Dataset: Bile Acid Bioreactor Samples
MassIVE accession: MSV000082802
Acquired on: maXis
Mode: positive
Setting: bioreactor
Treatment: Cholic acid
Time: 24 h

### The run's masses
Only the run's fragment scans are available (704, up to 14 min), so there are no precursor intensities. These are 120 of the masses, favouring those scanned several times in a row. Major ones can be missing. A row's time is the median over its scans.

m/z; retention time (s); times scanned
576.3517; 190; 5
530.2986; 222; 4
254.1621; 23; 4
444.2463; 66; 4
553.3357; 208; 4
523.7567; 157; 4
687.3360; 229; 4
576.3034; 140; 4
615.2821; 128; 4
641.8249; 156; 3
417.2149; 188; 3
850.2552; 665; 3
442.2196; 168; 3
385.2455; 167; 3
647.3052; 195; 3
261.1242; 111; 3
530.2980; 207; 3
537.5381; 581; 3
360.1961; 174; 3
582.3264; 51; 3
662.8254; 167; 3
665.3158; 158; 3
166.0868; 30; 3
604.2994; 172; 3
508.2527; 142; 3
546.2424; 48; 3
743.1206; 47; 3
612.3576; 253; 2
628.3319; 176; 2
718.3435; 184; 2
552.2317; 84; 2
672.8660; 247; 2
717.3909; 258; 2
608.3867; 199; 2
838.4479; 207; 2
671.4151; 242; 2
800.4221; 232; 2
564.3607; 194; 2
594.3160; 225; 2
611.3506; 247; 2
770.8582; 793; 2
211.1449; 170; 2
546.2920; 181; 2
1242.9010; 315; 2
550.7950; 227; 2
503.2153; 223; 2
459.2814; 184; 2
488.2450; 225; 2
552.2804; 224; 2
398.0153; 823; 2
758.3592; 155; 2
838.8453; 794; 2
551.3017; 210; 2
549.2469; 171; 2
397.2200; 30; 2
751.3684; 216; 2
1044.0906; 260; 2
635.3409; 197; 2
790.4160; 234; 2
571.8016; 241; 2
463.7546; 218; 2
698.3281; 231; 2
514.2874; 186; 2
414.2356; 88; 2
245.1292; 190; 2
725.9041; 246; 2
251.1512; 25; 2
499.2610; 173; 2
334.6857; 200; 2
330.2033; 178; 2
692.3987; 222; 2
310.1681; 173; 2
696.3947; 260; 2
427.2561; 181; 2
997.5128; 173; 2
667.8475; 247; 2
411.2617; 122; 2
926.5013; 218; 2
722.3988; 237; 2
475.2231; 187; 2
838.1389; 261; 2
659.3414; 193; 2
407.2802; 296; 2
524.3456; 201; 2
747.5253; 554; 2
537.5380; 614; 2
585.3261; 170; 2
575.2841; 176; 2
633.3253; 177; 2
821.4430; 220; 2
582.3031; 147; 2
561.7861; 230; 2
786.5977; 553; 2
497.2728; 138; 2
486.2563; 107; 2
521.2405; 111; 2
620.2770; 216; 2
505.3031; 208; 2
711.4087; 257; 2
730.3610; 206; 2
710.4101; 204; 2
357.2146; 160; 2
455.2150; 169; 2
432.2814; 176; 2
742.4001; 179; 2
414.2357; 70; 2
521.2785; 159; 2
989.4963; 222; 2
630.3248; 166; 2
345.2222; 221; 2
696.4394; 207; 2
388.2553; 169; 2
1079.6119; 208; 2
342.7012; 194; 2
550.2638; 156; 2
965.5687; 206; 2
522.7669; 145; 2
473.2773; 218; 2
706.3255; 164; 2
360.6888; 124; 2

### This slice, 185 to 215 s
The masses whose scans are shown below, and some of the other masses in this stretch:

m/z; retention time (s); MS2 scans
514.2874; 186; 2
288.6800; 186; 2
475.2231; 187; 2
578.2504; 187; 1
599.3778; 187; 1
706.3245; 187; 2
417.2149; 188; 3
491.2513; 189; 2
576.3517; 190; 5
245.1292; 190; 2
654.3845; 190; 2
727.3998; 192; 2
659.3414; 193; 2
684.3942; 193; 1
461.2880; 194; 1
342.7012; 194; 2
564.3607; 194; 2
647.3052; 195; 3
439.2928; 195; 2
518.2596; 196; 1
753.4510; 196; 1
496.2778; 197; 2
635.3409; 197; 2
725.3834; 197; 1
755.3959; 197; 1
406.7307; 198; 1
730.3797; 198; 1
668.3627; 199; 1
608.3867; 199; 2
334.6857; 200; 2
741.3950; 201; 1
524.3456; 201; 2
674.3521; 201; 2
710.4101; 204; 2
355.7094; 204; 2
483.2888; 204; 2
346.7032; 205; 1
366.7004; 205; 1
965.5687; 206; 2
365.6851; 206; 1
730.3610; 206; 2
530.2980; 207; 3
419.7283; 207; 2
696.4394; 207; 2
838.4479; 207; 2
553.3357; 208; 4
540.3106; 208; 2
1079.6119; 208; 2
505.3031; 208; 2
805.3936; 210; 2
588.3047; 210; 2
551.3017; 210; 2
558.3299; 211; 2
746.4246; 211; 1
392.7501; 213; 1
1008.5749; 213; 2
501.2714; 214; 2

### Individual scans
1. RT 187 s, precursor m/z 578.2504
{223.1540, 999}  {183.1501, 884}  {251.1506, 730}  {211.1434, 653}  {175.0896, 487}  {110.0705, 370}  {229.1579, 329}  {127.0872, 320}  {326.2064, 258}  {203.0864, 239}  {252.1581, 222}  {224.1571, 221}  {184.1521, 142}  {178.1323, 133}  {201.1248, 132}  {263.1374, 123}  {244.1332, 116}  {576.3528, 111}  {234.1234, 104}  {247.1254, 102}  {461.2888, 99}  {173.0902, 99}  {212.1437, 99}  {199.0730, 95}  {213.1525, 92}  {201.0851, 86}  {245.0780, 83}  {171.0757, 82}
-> Tentative composition C23H40N5O10S+. This scan alone may not settle the call. (p = 0.73).
Peaks: 326.2064: C16H28N3O4+ | 252.1581: C12H20N4O2+• | 251.1506: C12H19N4O2+ | 247.1254: C14H19N2S+ | 244.1332: C15H18NO2+ | 234.1234: C12H16N3O2+ | 229.1579: C16H21O+ | 223.1540: C10H23O5+ | 212.1437: C15H18N+ | 211.1434: C11H19N2O2+ | 183.1501: C10H19N2O+ | 175.0896: C7H15N2OS+ | 171.0757: C7H11N2O3+ | 127.0872: C6H11N2O+ | 110.0705: C5H8N3+

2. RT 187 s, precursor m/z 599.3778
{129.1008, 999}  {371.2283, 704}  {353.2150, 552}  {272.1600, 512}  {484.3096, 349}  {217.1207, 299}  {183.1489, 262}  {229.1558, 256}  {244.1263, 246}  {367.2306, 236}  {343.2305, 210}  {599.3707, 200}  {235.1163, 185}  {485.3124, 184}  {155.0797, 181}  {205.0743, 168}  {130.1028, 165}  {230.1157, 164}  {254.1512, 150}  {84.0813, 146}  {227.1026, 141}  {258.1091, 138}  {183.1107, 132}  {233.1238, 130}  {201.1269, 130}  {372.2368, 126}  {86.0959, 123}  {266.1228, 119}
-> By mass alone: 86.0959 C5H12N+, 84.0813 C5H10N+. No formula scored well. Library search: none.

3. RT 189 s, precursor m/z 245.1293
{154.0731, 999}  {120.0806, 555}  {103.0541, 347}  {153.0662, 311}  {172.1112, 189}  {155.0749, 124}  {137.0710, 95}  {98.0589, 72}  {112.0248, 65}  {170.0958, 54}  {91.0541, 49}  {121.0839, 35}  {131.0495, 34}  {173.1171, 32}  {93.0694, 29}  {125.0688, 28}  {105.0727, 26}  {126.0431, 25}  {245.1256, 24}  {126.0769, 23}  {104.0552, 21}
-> The ion is C14H17N2O2+. (p = 1.00). Likely class: Carboxylic acids and derivatives.
Peaks: 245.1256: precursor | 172.1112: C12H14N+ (loss of C2H3NO2) | 170.0958: C12H12N+ (loss of C2H5NO2) | 154.0731: C7H10N2O2+• | 153.0662: C7H9N2O2+ (loss of C7H8) | 137.0710: C7H9N2O+ (loss of C7H8O) | 120.0806: C8H10N+ (loss of C6H7NO2) | 103.0541: C8H7+ (loss of C6H10N2O2) | 91.0541: C7H7+ (loss of C7H10N2O2)

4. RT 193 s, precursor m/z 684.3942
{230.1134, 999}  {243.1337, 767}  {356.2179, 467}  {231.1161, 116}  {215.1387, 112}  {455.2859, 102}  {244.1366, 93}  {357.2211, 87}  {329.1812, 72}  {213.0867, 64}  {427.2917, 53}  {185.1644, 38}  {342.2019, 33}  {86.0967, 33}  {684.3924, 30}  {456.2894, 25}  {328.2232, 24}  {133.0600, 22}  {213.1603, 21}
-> Likely formula C31H53N7O10 ([M+H]+, ion C31H54N7O10+). (p = 0.94). Likely class: Carboxylic acids and derivatives.
Peaks: 684.3924: precursor | 243.1337: C11H19N2O4+ | 230.1134: C9H16N3O4+ | 215.1387: C10H19N2O3+ | 213.0867: C9H13N2O4+

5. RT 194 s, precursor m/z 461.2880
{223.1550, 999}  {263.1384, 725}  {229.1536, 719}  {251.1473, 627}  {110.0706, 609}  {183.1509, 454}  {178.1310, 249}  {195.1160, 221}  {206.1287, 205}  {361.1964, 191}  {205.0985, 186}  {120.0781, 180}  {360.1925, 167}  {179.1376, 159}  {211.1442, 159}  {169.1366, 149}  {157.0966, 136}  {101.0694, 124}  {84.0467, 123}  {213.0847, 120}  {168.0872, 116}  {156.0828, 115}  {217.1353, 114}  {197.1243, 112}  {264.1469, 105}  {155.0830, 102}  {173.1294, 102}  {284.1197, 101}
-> By mass alone: 110.0706 C5H8N3+. Possible markers: 110.0706 (histidine immonium). No formula scored well. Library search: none.

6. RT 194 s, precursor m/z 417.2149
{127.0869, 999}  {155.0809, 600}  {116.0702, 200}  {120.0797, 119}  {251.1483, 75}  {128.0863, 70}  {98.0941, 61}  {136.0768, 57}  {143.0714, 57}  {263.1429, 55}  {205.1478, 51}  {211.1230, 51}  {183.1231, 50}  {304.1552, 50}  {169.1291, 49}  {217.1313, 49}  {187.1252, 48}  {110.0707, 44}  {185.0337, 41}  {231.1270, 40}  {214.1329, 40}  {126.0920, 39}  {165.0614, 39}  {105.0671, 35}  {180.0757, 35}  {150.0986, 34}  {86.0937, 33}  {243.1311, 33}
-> Likely formula C21H28N4O5 ([M+H]+, ion C21H29N4O5+). (p = 0.92). Likely class: Polypeptides.
Peaks: 304.1552: C17H22NO4+ (loss of C4H7N3O) | 263.1429: C19H19O+ (loss of C2H10N4O4) | 211.1230: C14H15N2+ | 183.1231: C8H15N4O+ | 155.0809: C7H11N2O2+ | 127.0869: C6H11N2O+ | 116.0702: C5H10NO2+ | 110.0707: C5H8N3+
Chance of each structure for C21H28N4O5 [M+H]+: NCC(=O)N1CCCC1C(=O)NC(Cc1ccccc1)C(=O)N1CCCC1C(=O)O (in silico), p=0.18 | other, p=0.82

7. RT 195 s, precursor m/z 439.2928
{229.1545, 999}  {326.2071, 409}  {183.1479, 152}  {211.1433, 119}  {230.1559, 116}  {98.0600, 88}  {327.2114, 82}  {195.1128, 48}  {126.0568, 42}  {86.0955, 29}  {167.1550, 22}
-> Likely formula C22H38N4O5 ([M+H]+, ion C22H39N4O5+). (p = 0.98). Likely class: Polypeptides.
Peaks: 326.2071: C16H28N3O4+ (loss of C6H11NO) | 229.1545: C11H21N2O3+ | 211.1433: C11H19N2O2+ | 195.1128: C10H15N2O2+ | 98.0600: C5H8NO+
Chance of each structure for C22H38N4O5 [M+H]+: CC(C)CC(N)C(=O)N1CCCC1C(=O)N1CCCC1C(=O)NC(CC(C)C)C(=O)O, p=0.13 | CCC(C)C(N)C(=O)N1CCCC1C(=O)N1CCCC1C(=O)NC(CC(C)C)C(=O)O (in silico), p=0.06 | CCC(C)C(N)C(=O)N1CCCC1C(=O)N1CCCC1C(=O)NC(C(=O)O)C(C)CC (in silico), p=0.05 | CCC(C)C(NC(=O)C1CCCN1C(=O)C1CCCN1C(=O)C(N)CC(C)C)C(=O)O (in silico), p=0.04 | other, p=0.72

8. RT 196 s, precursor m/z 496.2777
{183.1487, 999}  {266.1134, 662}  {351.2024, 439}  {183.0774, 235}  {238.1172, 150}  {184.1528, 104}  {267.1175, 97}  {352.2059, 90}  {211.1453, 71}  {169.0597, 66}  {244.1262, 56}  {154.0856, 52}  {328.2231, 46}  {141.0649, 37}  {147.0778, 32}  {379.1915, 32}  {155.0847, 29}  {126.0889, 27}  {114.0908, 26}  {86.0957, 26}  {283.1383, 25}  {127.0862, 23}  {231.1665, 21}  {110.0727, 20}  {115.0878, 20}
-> Likely formula C23H37N5O7 ([M+H]+, ion C23H38N5O7+). (p = 0.99). Likely class: Polypeptides.
Peaks: 351.2024: C17H27N4O4+ (loss of C6H11NO3) | 328.2231: C16H30N3O4+ (loss of C7H8N2O3) | 266.1134: C12H16N3O4+ | 183.1487: C10H19N2O+ | 154.0856: C8H12NO2+
Chance of each structure for C23H37N5O7 [M+H]+: CCC(C)C(NC(=O)C1CCCN1C(=O)CNC(=O)C1CCC(=O)N1)C(=O)NC(C(=O)O)C(C)C (in silico), p=0.15 | CC(C)CC(NC(=O)C1CCCN1C(=O)CNC(=O)C1CCC(=O)N1)C(=O)NC(C(=O)O)C(C)C (in silico), p=0.04 | other, p=0.81

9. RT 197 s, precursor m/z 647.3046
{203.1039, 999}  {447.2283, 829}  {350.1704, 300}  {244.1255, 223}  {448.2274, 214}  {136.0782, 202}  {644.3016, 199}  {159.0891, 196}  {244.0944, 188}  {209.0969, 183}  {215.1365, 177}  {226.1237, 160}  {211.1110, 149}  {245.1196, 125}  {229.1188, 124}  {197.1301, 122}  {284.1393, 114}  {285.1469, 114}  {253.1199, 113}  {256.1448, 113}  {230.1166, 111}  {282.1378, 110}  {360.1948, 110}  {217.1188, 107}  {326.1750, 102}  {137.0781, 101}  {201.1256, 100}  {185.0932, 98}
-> Likely formula C30H42N6O10 ([M+H]+, ion C30H43N6O10+). (p = 0.91). Likely class: Polypeptides. This scan alone may not settle the call.
Peaks: 447.2283: C27H31N2O4+ | 360.1948: C24H26NO2+ | 350.1704: C17H24N3O5+ | 326.1750: C20H24NO3+ | 284.1393: C16H18N3O2+ | 256.1448: C15H18N3O+ | 253.1199: C13H13N6+ | 244.1255: C5H18N5O6+ | 230.1166: C14H16NO2+ | 211.1110: C15H15O+ | 209.0969: C15H13O+ | 203.1039: C9H11N6+ | 201.1256: C12H15N3+•
Chance of each structure for C30H42N6O10 [M+H]+: CC(NC(=O)C(NC(=O)C1CCC(=O)N1)C(C)C)C(=O)NC(Cc1ccc(O)cc1)C(=O)N1CCCC1C(=O)NC(CO)C(=O)O (in silico), p=0.15 | other, p=0.85

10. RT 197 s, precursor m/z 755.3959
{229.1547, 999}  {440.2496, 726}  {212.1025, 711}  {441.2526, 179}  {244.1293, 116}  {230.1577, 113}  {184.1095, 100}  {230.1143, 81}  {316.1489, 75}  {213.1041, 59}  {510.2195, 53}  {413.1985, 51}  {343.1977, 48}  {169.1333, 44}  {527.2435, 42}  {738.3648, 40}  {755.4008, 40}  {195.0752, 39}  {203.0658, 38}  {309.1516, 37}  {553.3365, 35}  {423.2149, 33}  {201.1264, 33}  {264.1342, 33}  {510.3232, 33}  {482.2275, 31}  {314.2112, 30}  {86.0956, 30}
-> Likely formula C33H54N8O12 ([M+H]+, ion C33H55N8O12+). (p = 0.98).
Peaks: 755.4008: precursor | 510.2195: C22H32N5O9+ | 244.1293: C10H18N3O4+ | 229.1547: C11H21N2O3+ | 212.1025: C9H14N3O3+ | 169.1333: C9H17N2O+

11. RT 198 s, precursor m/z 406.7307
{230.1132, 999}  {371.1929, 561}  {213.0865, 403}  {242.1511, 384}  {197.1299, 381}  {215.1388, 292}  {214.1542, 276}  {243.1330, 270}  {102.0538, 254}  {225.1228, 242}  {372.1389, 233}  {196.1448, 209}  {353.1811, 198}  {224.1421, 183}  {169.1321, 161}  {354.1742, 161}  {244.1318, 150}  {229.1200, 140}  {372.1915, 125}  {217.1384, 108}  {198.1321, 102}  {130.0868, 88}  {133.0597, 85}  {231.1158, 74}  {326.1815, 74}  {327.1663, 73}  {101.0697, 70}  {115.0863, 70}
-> By mass alone: 130.0868 C6H12NO2+, 115.0863 C5H11N2O+. No formula scored well. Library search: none.

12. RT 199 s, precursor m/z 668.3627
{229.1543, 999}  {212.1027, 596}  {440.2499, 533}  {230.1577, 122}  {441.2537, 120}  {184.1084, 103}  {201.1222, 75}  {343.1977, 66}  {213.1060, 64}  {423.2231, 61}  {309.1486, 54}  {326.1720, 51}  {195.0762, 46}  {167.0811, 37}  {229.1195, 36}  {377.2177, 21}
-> Likely formula C30H49N7O10 ([M+H]+, ion C30H50N7O10+). (p = 1.00). Likely class: Peptidomimetics.
Peaks: 343.1977: C15H27N4O5+ | 309.1486: C20H21O3+ | 229.1543: C11H21N2O3+ | 212.1027: C9H14N3O3+ | 195.0762: C9H11N2O3+ | 184.1084: C8H14N3O2+

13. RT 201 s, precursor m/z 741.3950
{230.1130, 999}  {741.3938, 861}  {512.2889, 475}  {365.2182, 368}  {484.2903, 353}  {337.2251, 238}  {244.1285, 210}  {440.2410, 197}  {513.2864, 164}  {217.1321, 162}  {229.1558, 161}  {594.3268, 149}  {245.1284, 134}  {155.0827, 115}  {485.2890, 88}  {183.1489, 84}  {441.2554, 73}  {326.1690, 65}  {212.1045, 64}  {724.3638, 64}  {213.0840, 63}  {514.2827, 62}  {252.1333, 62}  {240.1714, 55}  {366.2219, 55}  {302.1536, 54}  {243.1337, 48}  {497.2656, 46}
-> Tentatively CCC(C)C(NC(=O)C1CCCN1C(=O)CNC(=O)C1CCCN1C(=O)C(N)Cc1ccccc1)C(=O)N1CCCC1C(=O)NC(CC(N)=O)C(=O)O or a related isomer (C36H52N8O9, [M+H]+). (p = 0.52).
Peaks: 741.3938: precursor | 724.3638: C36H50N7O9+ (loss of NH3) | 302.1536: C21H20NO+ | 252.1333: C12H18N3O3+ | 245.1284: C14H17N2O2+ | 244.1285: C10H18N3O4+ | 243.1337: C11H19N2O4+ | 240.1714: C12H22N3O2+ | 230.1130: C9H16N3O4+ | 217.1321: C11H15N5+• | 183.1489: C10H19N2O+

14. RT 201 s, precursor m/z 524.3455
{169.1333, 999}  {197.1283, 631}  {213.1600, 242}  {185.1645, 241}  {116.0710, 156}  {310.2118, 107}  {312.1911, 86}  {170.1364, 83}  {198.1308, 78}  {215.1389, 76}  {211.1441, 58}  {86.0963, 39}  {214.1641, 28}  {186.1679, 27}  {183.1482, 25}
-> Likely formula C26H45N5O6 ([M+H]+, ion C26H46N5O6+). (p = 1.00). Likely class: Polypeptides.
Peaks: 312.1911: C15H26N3O4+ | 310.2118: C16H28N3O3+ | 215.1389: C10H19N2O3+ | 213.1600: C11H21N2O2+ | 211.1441: C11H19N2O2+ | 197.1283: C10H17N2O2+ | 185.1645: C10H21N2O+ | 169.1333: C9H17N2O+ | 116.0710: C5H10NO2+
Chance of each structure for C26H45N5O6 [M+H]+: CC(C)CC(NC(=O)C(N)C(C)C)C(=O)N1CCCC1C(=O)NC(C(=O)N1CCCC1C(=O)O)C(C)C, p=0.45 | CCC(C)C(NC(=O)C(N)C(C)C)C(=O)N1CCCC1C(=O)NC(C(=O)N1CCCC1C(=O)O)C(C)C (in silico), p=0.05 | other, p=0.50

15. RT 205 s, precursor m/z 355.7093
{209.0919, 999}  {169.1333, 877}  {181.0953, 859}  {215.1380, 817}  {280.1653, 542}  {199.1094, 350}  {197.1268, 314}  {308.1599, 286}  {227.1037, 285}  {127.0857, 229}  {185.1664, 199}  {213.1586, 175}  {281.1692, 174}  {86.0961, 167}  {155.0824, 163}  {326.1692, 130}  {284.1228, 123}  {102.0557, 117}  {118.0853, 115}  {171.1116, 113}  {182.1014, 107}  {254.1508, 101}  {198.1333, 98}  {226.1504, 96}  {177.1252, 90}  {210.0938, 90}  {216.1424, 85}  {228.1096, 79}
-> By mass alone: 86.0961 C5H12N+. Possible markers: 86.0961 (leucine or isoleucine immonium). No formula scored well. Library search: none.

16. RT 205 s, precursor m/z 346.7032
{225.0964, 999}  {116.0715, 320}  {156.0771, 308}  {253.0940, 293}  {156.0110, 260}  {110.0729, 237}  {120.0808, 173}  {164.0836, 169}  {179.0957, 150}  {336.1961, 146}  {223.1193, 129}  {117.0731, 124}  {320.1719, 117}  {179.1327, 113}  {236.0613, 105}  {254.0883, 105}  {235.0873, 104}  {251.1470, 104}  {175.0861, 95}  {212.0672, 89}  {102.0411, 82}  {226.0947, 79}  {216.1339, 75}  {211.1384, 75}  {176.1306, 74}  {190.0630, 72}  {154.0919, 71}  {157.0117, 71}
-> By mass alone: 120.0808 C8H10N+. Possible markers: 120.0808 (phenylalanine immonium). No formula scored well. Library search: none.

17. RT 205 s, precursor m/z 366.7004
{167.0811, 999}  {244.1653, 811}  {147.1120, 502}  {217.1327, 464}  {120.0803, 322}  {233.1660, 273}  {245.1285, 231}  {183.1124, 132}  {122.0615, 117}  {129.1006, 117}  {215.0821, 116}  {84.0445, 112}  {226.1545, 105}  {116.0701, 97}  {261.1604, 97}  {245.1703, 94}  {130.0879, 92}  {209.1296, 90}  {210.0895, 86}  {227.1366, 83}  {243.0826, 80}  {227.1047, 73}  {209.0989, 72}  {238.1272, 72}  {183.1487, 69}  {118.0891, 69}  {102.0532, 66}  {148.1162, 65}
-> By mass alone: 120.0803 C8H10N+, 116.0701 C5H10NO2+, 84.0445 C4H6NO+. Possible markers: 120.0803 (phenylalanine immonium). No formula scored well. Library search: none.

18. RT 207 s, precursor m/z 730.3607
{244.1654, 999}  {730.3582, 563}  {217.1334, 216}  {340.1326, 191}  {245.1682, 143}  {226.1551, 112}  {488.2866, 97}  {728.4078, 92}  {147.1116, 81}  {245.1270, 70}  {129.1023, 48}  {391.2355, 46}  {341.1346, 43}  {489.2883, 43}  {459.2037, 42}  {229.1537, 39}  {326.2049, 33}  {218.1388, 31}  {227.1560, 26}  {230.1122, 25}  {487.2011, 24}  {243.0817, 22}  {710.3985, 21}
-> Likely formula C35H51N7O8S ([M+H]+, ion C35H52N7O8S+). (p = 0.95).
Peaks: 730.3582: precursor | 244.1654: C11H22N3O3+ | 226.1551: C11H20N3O2+ | 217.1334: C13H17N2O+ | 129.1023: C6H13N2O+
Chance of each structure for C35H51N7O8S [M+H]+: CSCCC(NC(=O)C1CCC(=O)N1)C(=O)N1CCCC1C(=O)NC(Cc1ccccc1)C(=O)N1CCCC1C(=O)NC(CCCCN)C(=O)O (in silico), p=0.23 | other, p=0.77

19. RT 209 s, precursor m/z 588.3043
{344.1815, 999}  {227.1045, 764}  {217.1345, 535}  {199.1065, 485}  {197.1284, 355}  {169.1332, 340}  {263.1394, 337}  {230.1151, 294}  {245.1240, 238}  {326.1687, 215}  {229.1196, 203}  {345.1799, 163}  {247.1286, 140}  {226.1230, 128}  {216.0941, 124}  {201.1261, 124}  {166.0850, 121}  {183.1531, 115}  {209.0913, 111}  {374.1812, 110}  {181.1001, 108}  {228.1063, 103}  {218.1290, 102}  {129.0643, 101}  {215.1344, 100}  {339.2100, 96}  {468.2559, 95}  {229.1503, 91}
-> Likely formula C29H41N5O8 ([M+H]+, ion C29H42N5O8+). (p = 0.95). Likely class: Polypeptides.
Peaks: 345.1799: C19H25N2O4+ | 344.1815: C15H26N3O6+ | 339.2100: C26H27+ | 263.1394: C14H19N2O3+ | 247.1286: C10H19N2O5+ | 245.1240: C9H17N4O4+ | 227.1045: C13H13N3O+• | 226.1230: C15H16NO+ | 218.1290: C12H16N3O+ | 209.0913: C10H13N2O3+ | 201.1261: C12H15N3+• | 199.1065: C7H13N5O2+• | 197.1284: C10H17N2O2+ | 169.1332: C9H17N2O+ | 166.0850: C7H10N4O+•

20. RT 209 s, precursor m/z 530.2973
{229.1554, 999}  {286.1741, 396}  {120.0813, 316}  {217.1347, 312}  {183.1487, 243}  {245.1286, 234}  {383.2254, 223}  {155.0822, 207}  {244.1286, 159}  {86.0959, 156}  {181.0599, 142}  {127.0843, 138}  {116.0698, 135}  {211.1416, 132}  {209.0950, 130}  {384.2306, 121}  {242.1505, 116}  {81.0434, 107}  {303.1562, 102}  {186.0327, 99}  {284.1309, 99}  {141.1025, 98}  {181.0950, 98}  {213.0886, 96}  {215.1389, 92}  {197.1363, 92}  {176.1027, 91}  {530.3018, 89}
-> Likely formula C27H39N5O6 ([M+H]+, ion C27H40N5O6+). (p = 0.88). Likely class: Polypeptides. This scan alone may not settle the call.
Peaks: 530.3018: precursor | 303.1562: C13H23N2O6+ | 245.1286: C14H17N2O2+ | 244.1286: C10H18N3O4+ | 242.1505: C11H20N3O3+ | 229.1554: C11H21N2O3+ | 215.1389: C10H19N2O3+ | 183.1487: C10H19N2O+ | 181.0599: C8H9N2O3+ | 176.1027: C6H14N3O3+ | 155.0822: C7H11N2O2+ | 141.1025: C7H13N2O+ | 120.0813: C8H10N+ | 116.0698: C5H10NO2+ | 86.0959: C5H12N+
Chance of each structure for C27H39N5O6 [M+H]+: CCC(C)C(NC(=O)C1CCCN1C(=O)CNC(=O)C1CCCN1C(=O)C(N)Cc1ccccc1)C(=O)O, p=0.26 | CC(C)CC(NC(=O)C1CCCN1C(=O)CNC(=O)C1CCCN1C(=O)C(N)Cc1ccccc1)C(=O)O (in silico), p=0.05 | other, p=0.69

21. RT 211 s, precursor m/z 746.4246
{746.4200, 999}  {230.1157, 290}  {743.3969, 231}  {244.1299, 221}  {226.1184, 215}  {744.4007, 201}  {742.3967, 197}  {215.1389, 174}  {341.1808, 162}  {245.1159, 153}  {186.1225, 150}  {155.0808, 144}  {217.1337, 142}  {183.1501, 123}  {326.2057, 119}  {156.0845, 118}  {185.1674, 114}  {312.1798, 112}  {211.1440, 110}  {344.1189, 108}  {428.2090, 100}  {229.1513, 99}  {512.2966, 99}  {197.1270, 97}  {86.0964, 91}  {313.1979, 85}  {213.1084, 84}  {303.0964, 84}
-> By mass alone: 86.0964 C5H12N+. Possible markers: 86.0964 (leucine or isoleucine immonium). No formula scored well. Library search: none.

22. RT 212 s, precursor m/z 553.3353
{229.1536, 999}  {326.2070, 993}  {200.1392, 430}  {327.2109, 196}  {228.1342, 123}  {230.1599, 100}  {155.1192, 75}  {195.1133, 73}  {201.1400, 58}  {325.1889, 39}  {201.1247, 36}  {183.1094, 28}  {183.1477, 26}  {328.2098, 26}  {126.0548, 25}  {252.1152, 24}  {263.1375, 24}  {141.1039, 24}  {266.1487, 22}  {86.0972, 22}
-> Likely formula C26H44N6O7 ([M+H]+, ion C26H45N6O7+). (p = 0.99). Likely class: Polypeptides.
Peaks: 326.2070: C16H28N3O4+ | 228.1342: C10H18N3O3+ | 200.1392: C9H18N3O2+ | 195.1133: C10H15N2O2+

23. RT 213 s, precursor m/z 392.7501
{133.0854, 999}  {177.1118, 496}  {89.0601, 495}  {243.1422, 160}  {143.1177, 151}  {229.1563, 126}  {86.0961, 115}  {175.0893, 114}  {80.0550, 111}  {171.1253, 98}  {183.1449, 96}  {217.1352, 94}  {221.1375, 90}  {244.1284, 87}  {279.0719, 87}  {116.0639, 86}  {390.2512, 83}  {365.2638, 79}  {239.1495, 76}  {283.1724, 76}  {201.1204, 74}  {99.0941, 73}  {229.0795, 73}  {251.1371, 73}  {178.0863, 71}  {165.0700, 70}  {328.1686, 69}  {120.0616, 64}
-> By mass alone: 143.1177 C7H15N2O+, 89.0601 C4H9O2+, 86.0961 C5H12N+. Possible markers: 89.0601 (polyethylene glycol unit). No formula scored well. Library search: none.

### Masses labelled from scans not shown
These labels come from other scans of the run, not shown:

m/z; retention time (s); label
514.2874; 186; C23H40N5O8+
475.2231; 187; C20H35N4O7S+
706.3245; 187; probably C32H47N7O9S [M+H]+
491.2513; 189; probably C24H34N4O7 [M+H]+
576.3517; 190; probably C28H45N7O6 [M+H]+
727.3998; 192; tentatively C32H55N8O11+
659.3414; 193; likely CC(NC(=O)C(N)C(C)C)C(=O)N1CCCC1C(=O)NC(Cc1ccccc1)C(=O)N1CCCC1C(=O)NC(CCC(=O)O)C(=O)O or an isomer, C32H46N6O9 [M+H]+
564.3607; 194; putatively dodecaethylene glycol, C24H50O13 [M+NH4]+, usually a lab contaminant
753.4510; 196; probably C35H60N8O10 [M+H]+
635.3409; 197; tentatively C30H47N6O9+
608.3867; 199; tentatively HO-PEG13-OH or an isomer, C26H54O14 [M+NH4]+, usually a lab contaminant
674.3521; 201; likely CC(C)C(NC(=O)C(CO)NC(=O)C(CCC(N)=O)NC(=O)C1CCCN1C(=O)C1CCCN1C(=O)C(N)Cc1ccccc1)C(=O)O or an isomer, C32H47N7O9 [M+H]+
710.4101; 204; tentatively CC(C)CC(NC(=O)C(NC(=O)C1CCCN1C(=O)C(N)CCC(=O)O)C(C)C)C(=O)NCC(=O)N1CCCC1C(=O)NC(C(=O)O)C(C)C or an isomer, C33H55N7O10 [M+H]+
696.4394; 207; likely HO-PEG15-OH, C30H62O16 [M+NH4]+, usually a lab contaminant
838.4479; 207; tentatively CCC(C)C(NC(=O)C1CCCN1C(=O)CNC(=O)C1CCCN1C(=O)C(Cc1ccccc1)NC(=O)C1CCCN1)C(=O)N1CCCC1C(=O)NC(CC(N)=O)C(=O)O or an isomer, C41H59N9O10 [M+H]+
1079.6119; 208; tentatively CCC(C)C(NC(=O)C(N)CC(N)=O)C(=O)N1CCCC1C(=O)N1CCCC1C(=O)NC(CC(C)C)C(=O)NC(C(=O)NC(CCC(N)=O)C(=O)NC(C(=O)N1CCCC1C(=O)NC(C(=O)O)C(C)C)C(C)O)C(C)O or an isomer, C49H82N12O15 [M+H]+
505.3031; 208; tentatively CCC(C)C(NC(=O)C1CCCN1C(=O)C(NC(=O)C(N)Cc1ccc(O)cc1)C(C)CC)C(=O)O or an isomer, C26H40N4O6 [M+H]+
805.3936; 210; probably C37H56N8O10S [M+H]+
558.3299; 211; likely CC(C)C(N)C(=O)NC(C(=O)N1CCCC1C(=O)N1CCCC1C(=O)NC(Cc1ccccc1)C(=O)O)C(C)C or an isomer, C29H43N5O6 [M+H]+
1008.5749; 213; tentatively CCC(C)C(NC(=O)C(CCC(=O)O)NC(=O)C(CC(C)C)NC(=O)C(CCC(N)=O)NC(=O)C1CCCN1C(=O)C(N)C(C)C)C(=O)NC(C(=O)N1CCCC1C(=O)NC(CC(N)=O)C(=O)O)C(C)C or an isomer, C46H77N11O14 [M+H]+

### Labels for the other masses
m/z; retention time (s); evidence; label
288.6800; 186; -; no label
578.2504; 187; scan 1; tentatively C23H40N5O10S+
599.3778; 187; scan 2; no label
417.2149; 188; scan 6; probably C21H28N4O5 [M+H]+
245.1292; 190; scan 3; C14H17N2O2+
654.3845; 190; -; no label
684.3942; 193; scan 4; probably C31H53N7O10 [M+H]+
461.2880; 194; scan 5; no label
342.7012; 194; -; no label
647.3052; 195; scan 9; probably C30H42N6O10 [M+H]+
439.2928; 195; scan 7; probably C22H38N4O5 [M+H]+
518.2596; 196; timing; probably [M+Na]+ of the molecule that gives 496.2778 (C23H37N5O7)
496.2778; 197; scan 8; probably C23H37N5O7 [M+H]+
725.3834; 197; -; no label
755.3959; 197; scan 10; probably C33H54N8O12 [M+H]+
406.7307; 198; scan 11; no label
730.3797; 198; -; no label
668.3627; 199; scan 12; probably C30H49N7O10 [M+H]+
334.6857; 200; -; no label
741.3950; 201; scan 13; tentatively CCC(C)C(NC(=O)C1CCCN1C(=O)CNC(=O)C1CCCN1C(=O)C(N)Cc1ccccc1)C(=O)N1CCCC1C(=O)NC(CC(N)=O)C(=O)O or an isomer, C36H52N8O9 [M+H]+
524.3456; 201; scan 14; probably C26H45N5O6 [M+H]+
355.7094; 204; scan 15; no label
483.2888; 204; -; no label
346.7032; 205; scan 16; no label
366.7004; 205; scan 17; no label
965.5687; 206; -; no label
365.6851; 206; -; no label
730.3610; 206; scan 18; probably C35H51N7O8S [M+H]+
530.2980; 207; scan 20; probably C27H39N5O6 [M+H]+
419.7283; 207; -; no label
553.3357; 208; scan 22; probably C26H44N6O7 [M+H]+
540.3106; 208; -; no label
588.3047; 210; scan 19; probably C29H41N5O8 [M+H]+
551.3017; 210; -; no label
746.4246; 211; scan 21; no label
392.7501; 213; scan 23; no label
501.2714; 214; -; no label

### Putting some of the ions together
- At 197 s, 2 masses probably come from one molecule, C23H37N5O7: 496.2778 [M+H]+ and 518.2596 [M+Na]+.